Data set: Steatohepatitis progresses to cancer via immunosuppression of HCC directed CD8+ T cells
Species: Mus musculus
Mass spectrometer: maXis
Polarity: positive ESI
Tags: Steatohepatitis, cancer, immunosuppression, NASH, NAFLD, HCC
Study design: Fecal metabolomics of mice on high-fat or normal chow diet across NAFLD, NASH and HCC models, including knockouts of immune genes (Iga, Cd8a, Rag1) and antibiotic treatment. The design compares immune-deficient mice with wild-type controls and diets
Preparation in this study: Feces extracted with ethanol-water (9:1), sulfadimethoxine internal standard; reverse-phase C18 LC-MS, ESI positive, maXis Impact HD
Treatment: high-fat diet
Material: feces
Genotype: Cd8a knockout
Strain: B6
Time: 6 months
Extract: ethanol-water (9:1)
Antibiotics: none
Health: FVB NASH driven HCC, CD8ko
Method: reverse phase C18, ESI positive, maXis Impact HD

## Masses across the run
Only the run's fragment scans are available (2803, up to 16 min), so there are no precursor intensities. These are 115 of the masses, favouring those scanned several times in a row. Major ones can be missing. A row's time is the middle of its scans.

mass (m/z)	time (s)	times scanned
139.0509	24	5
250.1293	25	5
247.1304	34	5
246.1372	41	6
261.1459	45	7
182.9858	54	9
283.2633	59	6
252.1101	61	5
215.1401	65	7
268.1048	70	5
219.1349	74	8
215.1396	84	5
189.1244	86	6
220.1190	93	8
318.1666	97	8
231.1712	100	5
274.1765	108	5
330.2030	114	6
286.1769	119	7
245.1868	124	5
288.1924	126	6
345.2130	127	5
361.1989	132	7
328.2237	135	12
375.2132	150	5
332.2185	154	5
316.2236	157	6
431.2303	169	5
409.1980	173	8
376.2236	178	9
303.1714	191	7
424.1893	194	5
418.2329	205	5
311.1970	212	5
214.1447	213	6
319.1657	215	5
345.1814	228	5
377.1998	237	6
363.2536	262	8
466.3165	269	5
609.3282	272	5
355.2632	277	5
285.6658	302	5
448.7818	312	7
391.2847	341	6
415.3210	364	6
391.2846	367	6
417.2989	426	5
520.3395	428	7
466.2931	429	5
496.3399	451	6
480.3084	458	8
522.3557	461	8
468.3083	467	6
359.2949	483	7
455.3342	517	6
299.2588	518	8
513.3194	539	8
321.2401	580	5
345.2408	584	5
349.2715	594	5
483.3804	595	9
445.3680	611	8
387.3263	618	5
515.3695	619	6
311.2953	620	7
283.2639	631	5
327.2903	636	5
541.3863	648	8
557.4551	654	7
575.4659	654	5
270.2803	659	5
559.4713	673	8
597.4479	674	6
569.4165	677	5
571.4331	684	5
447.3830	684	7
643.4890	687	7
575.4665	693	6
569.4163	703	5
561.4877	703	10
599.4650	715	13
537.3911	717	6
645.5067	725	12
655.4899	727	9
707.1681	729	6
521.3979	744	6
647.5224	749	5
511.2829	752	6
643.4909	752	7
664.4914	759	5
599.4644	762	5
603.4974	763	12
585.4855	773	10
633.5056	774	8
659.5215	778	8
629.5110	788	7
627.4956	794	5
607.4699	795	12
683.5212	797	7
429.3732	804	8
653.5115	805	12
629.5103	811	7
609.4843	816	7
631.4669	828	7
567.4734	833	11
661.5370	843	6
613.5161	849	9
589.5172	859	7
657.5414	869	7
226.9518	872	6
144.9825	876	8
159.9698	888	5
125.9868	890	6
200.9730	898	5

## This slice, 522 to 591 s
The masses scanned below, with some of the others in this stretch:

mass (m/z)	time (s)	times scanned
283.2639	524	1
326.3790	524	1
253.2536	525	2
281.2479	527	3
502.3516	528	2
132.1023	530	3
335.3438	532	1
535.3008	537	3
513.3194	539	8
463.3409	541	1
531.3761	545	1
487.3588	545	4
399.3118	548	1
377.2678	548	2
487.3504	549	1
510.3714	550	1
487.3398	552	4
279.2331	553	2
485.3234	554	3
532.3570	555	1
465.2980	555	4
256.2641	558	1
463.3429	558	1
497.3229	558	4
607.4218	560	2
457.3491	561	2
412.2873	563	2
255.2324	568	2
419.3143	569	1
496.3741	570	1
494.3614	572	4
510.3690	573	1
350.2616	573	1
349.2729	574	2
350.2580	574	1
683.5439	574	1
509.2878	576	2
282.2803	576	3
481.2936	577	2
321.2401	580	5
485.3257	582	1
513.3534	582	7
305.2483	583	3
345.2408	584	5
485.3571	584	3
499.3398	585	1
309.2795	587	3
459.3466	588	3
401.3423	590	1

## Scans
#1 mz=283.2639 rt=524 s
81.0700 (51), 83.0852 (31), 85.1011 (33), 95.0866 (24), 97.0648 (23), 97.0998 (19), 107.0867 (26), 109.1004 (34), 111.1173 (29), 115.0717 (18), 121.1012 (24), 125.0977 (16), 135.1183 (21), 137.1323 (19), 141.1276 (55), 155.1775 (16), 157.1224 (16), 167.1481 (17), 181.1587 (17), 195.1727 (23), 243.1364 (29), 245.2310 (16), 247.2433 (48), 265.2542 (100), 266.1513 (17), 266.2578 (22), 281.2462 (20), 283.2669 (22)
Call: Ion formula C18H35O2+; adduct and structure open. (p = 1.00).
Assigned peaks:
  81.0700 C6H9+
  83.0852 C6H11+
  85.1011 C6H13+
  95.0866 C7H11+
  97.0648 C6H9O+
  107.0867 C8H11+
  109.1004 C8H13+
  111.1173 C8H15+
  121.1012 C9H13+
  125.0977 C8H13O+
  135.1183 C10H15+
  137.1323 C10H17+
  141.1276 C9H17O+
  157.1224 C9H17O2+
  181.1587 C12H21O+
  247.2433 C18H31+ (loss of 2 H2O)
  265.2542 C18H33O+ (loss of H2O)
  283.2669 C18H35O2+ (precursor)

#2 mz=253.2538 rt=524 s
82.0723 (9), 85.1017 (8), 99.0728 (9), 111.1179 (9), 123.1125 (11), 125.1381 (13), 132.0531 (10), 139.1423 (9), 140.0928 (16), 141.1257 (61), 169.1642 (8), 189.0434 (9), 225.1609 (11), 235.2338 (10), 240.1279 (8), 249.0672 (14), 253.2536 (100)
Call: Best ion formula, uncertain: C17H33O+. May be an in-source fragment. Much of the strong signal is not assigned to this ion.

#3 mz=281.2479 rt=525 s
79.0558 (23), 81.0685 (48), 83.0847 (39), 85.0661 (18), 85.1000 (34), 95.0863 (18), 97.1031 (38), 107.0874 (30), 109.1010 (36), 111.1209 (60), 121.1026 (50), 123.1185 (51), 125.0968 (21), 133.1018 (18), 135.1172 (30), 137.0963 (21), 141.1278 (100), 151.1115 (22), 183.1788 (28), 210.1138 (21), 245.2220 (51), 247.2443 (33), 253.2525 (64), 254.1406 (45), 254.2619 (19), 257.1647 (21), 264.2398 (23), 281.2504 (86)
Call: Ion formula C18H33O2+; adduct and structure open. (p = 1.00).
Assigned peaks:
  79.0558 C6H7+
  83.0847 C6H11+
  85.0661 C5H9O+
  85.1000 C6H13+
  95.0863 C7H11+
  97.1031 C7H13+
  107.0874 C8H11+
  109.1010 C8H13+
  121.1026 C9H13+
  123.1185 C9H15+
  125.0968 C8H13O+
  133.1018 C10H13+
  135.1172 C10H15+
  137.0963 C9H13O+
  141.1278 C9H17O+
  151.1115 C10H15O+
  253.2525 C17H33O+ (loss of CO)
  281.2504 C18H33O2+ (precursor)

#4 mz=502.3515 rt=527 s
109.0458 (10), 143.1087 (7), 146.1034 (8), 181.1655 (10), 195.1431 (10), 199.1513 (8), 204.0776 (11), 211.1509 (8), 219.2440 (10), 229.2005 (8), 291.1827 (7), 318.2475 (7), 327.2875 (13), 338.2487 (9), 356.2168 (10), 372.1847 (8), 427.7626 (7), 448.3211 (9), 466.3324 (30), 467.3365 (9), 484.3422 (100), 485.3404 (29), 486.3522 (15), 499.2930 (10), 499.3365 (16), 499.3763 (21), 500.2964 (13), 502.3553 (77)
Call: Best ion formula, uncertain: C30H48NO5+. This ion alone may not settle the call. (p = 0.52).
Assigned peaks:
  143.1087 C8H15O2+
  211.1509 C16H19+
  318.2475 C20H32NO2+
  327.2875 C20H39O3+
  338.2487 C23H32NO+
  448.3211 C30H42NO2+ (loss of 3 H2O)
  466.3324 C30H44NO3+ (loss of 2 H2O)
  484.3422 C30H46NO4+ (loss of H2O)
  502.3553 C30H48NO5+ (precursor)

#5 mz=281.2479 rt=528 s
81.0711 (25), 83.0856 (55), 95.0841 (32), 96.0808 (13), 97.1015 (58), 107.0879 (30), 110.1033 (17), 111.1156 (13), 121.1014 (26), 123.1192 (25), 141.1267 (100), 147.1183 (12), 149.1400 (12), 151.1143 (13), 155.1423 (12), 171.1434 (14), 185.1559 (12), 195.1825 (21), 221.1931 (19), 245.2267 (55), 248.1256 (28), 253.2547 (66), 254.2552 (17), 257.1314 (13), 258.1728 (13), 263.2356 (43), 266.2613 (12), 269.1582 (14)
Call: Ion formula C18H33O2+; adduct and structure open. (p = 0.99).
Assigned peaks:
  81.0711 C6H9+
  83.0856 C6H11+
  97.1015 C7H13+
  111.1156 C8H15+
  121.1014 C9H13+
  141.1267 C9H17O+
  147.1183 C11H15+
  155.1423 C10H19O+
  185.1559 C11H21O2+ (loss of C7H12)
  221.1931 C15H25O+ (loss of C3H8O)
  245.2267 C18H29+ (loss of 2 H2O)
  253.2547 C17H33O+ (loss of CO)
  263.2356 C18H31O+ (loss of H2O)

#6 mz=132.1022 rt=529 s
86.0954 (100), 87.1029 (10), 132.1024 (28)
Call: Likely formula C6H13NO2 ([M+H]+, ion C6H14NO2+). (p = 0.99). Class: Carboxylic acids and derivatives.
Assigned peaks:
  86.0954 C5H12N+ (loss of CH2O2)
  132.1024 C6H14NO2+ (precursor)
Ranked candidates for C6H13NO2 [M+H]+:
  0.28 Leucine, CC(C)CC(N)C(=O)O
  0.08 Isoleucine, CCC(C)C(N)C(=O)O
  0.64 other

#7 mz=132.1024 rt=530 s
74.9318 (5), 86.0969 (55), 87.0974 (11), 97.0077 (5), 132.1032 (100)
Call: Likely formula C6H13NO2 ([M+H]+, ion C6H14NO2+). (p = 0.98). Class: Carboxylic acids and derivatives.
Assigned peaks:
  86.0969 C5H12N+ (loss of CH2O2)
  132.1032 C6H14NO2+ (precursor)
Ranked candidates for C6H13NO2 [M+H]+:
  0.30 Leucine, CC(C)CC(N)C(=O)O
  0.70 other

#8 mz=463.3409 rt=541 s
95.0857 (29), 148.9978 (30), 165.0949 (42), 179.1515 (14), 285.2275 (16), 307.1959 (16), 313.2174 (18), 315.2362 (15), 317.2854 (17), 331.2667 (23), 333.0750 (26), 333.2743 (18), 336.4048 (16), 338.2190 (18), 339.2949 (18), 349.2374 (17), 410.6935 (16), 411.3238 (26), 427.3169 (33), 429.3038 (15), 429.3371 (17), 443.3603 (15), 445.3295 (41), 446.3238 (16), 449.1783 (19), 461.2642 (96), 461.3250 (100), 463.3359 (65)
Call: Neutral losses: H2O to 445.3295, C6H10O4 to 317.2854.

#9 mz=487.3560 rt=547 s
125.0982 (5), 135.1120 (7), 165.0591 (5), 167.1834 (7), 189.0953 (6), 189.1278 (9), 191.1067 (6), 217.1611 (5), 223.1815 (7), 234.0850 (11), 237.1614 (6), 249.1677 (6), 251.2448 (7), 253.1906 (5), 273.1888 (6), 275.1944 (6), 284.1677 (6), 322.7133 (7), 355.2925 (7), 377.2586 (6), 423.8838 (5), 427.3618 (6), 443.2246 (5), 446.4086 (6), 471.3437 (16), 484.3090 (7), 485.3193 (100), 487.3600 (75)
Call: Small ions: 135.1120 C5H15N2O2+, 125.0982 C8H13O+.

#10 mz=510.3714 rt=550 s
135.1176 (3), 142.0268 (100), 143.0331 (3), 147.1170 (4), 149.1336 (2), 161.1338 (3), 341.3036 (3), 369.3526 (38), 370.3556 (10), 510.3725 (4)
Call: Level 3: C29H52NO4P | [M+H]+ | CC(C)CCCC(C)C1CCC2C3CC=C4CC(OP(=O)(O)OCCN)CCC4(C)C3CCC12C or isomer.
Assigned peaks:
  135.1176 C10H15+
  142.0268 C2H9NO4P+
  147.1170 C11H15+
  149.1336 C11H17+
  161.1338 C12H17+
  369.3526 C27H45+
  510.3725 C29H53NO4P+ (precursor)

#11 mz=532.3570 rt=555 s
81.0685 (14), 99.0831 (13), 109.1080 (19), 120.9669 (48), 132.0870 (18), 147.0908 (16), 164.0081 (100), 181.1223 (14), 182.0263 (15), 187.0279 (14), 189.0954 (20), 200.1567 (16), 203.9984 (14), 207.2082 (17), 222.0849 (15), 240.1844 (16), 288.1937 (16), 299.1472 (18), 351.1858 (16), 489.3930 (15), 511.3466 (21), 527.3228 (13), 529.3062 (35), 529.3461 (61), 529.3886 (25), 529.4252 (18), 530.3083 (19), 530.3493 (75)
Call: Elutes with scan 10, and the two masses fit one molecule, C29H52NO4P, as [M+H]+ there and [M+Na]+ here. That would make the ion C29H52NNaO4P+.

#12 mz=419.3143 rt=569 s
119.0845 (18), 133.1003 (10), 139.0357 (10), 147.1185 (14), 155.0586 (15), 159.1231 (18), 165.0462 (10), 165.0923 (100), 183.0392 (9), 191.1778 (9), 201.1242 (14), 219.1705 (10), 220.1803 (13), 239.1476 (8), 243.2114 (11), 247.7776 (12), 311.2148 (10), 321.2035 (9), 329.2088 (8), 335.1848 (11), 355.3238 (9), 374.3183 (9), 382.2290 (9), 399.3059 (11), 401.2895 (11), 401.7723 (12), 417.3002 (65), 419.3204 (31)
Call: No confident match or formula.

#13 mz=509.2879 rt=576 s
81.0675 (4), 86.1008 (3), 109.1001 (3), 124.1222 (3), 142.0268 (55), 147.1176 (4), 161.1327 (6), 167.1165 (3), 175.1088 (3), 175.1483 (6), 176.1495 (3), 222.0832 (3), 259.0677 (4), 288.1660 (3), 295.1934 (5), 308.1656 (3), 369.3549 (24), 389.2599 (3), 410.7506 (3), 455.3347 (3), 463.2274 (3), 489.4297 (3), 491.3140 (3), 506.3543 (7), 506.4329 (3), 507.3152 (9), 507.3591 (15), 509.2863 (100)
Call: Ion formula C29H42NaO6+; adduct and structure open. This ion alone may not settle the call. (p = 0.91).
Assigned peaks:
  147.1176 C11H15+
  161.1327 C12H17+
  175.1088 C10H16NaO+
  175.1483 C13H19+
  295.1934 C17H27O4+
  509.2863 C29H42NaO6+ (precursor)

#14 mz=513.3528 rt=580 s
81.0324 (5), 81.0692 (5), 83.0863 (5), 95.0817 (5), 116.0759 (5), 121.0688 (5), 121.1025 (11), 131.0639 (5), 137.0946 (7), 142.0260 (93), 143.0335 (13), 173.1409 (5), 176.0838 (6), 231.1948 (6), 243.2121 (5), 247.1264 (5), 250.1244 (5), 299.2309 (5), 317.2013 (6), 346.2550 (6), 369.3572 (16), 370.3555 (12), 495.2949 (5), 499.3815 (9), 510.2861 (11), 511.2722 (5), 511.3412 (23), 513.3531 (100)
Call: Small ions: 121.1025 C9H13+, 83.0863 C6H11+.

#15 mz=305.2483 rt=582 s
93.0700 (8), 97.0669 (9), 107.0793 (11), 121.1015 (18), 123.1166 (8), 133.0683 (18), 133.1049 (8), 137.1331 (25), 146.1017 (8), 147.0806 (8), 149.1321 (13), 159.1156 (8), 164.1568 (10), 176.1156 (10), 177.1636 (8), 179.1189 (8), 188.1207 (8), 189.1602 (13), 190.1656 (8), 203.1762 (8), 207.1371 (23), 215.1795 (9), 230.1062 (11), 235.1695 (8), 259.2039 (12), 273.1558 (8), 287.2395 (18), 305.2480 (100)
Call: Ion formula C20H33O2+; adduct and structure open.

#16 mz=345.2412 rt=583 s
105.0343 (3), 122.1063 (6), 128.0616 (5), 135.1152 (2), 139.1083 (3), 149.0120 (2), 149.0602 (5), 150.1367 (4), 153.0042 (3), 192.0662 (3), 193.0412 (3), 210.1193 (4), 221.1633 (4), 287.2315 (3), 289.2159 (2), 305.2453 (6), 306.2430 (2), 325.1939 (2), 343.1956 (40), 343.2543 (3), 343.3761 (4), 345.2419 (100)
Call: Best ion formula, uncertain: C22H33O3+. This scan alone may not settle the call.

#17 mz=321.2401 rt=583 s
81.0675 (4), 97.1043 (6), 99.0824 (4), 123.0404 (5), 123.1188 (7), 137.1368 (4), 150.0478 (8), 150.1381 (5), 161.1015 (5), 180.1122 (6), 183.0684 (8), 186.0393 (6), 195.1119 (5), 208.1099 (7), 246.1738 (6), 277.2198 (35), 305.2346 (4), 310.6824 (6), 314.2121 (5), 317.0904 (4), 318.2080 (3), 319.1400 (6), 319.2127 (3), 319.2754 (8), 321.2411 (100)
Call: Best ion formula, uncertain: C20H33O3+. This scan alone may not settle the call.

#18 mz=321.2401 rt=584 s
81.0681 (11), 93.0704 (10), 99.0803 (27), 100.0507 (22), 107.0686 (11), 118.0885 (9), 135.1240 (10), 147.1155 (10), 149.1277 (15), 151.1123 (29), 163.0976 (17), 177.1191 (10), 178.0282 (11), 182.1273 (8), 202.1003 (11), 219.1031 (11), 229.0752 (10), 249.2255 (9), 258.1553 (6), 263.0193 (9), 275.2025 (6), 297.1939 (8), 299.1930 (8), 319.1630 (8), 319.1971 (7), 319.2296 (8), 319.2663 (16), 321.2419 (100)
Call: Best ion formula, uncertain: C20H33O3+. This scan alone may not settle the call.

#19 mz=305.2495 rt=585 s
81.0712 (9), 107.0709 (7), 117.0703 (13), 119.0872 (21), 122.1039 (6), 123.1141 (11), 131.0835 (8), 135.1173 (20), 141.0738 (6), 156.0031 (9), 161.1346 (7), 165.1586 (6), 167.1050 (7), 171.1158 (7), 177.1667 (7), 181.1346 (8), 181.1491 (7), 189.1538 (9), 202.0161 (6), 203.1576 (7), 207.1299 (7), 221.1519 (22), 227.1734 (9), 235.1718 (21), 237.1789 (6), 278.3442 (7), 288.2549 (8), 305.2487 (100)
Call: Best ion formula, uncertain: C20H33O2+.

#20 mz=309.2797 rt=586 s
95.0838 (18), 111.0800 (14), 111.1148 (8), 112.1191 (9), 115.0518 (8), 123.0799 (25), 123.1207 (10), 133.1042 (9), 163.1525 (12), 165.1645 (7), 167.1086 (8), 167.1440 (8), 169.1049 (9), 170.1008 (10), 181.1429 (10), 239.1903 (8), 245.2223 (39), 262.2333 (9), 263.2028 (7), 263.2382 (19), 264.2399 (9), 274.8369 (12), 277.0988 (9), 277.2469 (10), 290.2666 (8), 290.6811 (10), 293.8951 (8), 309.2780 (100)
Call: Best ion formula, uncertain: C20H37O2+.

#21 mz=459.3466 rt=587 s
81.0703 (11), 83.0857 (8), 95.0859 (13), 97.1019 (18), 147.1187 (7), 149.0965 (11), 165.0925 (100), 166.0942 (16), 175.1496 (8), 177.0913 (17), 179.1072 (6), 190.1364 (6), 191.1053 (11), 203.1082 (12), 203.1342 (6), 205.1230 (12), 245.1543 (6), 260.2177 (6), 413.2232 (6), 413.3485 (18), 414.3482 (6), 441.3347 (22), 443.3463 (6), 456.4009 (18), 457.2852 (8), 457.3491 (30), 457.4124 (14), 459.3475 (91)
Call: Best ion formula, uncertain: C29H47O4+. (p = 0.82).
Assigned peaks:
  81.0703 C6H9+
  83.0857 C6H11+
  95.0859 C7H11+
  97.1019 C7H13+
  147.1187 C11H15+
  149.0965 C10H13O+
  165.0925 C10H13O2+
  175.1496 C13H19+
  177.0913 C11H13O2+
  179.1072 C11H15O2+
  203.1082 C13H15O2+
  205.1230 C13H17O2+
  245.1543 C16H21O2+
  441.3347 C29H45O3+ (loss of H2O)
  459.3475 C29H47O4+ (precursor)

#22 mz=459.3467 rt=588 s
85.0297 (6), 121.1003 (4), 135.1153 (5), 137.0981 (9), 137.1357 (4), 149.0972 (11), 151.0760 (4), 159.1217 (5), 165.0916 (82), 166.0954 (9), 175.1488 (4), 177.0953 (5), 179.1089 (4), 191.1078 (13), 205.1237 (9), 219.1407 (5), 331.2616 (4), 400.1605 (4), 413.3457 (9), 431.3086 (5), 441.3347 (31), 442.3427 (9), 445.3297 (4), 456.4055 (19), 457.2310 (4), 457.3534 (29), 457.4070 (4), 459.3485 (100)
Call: Best ion formula, uncertain: C29H47O4+. (p = 0.87). Class: Prenol lipids.
Assigned peaks:
  85.0297 C4H5O2+
  121.1003 C9H13+
  137.0981 C9H13O+
  149.0972 C10H13O+
  151.0760 C9H11O2+
  165.0916 C10H13O2+
  175.1488 C13H19+
  179.1089 C11H15O2+
  191.1078 C12H15O2+
  205.1237 C13H17O2+
  219.1407 C14H19O2+
  331.2616 C22H35O2+
  413.3457 C28H45O2+ (loss of CH2O2)
  441.3347 C29H45O3+ (loss of H2O)
  445.3297 C28H45O4+ (loss of CH2)
  459.3485 C29H47O4+ (precursor)

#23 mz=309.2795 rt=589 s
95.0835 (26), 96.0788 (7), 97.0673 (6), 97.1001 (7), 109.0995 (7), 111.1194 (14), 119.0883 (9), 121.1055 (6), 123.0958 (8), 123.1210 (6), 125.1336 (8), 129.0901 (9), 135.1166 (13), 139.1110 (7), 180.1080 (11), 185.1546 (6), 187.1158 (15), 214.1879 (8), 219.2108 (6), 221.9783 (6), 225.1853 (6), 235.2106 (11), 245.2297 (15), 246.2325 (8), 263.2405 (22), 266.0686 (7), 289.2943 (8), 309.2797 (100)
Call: Ion formula C20H37O2+; adduct and structure open.

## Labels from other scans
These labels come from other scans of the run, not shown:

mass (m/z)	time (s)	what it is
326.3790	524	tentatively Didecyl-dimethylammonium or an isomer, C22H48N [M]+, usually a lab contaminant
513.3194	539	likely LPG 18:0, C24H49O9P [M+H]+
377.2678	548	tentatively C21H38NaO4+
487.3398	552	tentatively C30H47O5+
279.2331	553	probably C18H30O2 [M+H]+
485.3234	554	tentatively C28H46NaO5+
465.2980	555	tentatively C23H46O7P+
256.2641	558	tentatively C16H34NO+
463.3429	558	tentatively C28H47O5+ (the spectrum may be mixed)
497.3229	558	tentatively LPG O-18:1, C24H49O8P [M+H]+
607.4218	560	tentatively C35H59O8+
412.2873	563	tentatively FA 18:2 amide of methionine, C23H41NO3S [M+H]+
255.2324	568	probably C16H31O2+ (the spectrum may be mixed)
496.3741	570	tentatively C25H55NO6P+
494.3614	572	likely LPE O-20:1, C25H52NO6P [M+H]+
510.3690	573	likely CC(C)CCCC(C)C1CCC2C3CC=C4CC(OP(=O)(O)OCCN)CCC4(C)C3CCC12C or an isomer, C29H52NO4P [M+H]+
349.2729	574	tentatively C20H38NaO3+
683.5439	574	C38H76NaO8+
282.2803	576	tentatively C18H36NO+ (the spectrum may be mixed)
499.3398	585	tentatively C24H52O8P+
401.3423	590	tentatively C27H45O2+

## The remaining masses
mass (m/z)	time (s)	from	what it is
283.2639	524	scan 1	C18H35O2+
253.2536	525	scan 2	tentatively C17H33O+ (the spectrum may be mixed)
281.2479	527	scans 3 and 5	C18H33O2+
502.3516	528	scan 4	tentatively C30H48NO5+
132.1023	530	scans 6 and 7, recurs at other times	probably C6H13NO2 [M+H]+ (perhaps background, or a peak's tail)
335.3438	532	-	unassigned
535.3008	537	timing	probably [M+Na]+ of the molecule that gives 513.3194 (likely LPG 18:0)
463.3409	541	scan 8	unassigned
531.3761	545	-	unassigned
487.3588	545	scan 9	unassigned
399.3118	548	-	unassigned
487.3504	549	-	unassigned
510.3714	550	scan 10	tentatively CC(C)CCCC(C)C1CCC2C3CC=C4CC(OP(=O)(O)OCCN)CCC4(C)C3CCC12C or an isomer, C29H52NO4P [M+H]+
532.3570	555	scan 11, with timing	probably [M+Na]+ of the molecule that gives 510.3714 (C29H52NO4P)
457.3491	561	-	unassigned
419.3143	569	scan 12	unassigned
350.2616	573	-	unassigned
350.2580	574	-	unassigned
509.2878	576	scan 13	probably C29H42NaO6+
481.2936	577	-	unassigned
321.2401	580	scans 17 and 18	tentatively C20H33O3+
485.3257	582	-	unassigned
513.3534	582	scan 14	unassigned
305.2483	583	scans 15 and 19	probably C20H33O2+
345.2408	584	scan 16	tentatively C22H33O3+
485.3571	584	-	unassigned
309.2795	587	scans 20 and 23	tentatively C20H37O2+
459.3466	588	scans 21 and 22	tentatively C29H47O4+

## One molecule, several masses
- At 539 s, 2 masses probably come from one molecule, likely LPG 18:0 (C24H49O9P): 513.3194 [M+H]+ and 535.3008 [M+Na]+.
- At 550 s, 2 masses probably come from one molecule, tentatively CC(C)CCCC(C)C1CCC2C3CC=C4CC(OP(=O)(O)OCCN)CCC4(C)C3CCC12C or an isomer (C29H52NO4P): 510.3714 [M+H]+ and 532.3570 [M+Na]+.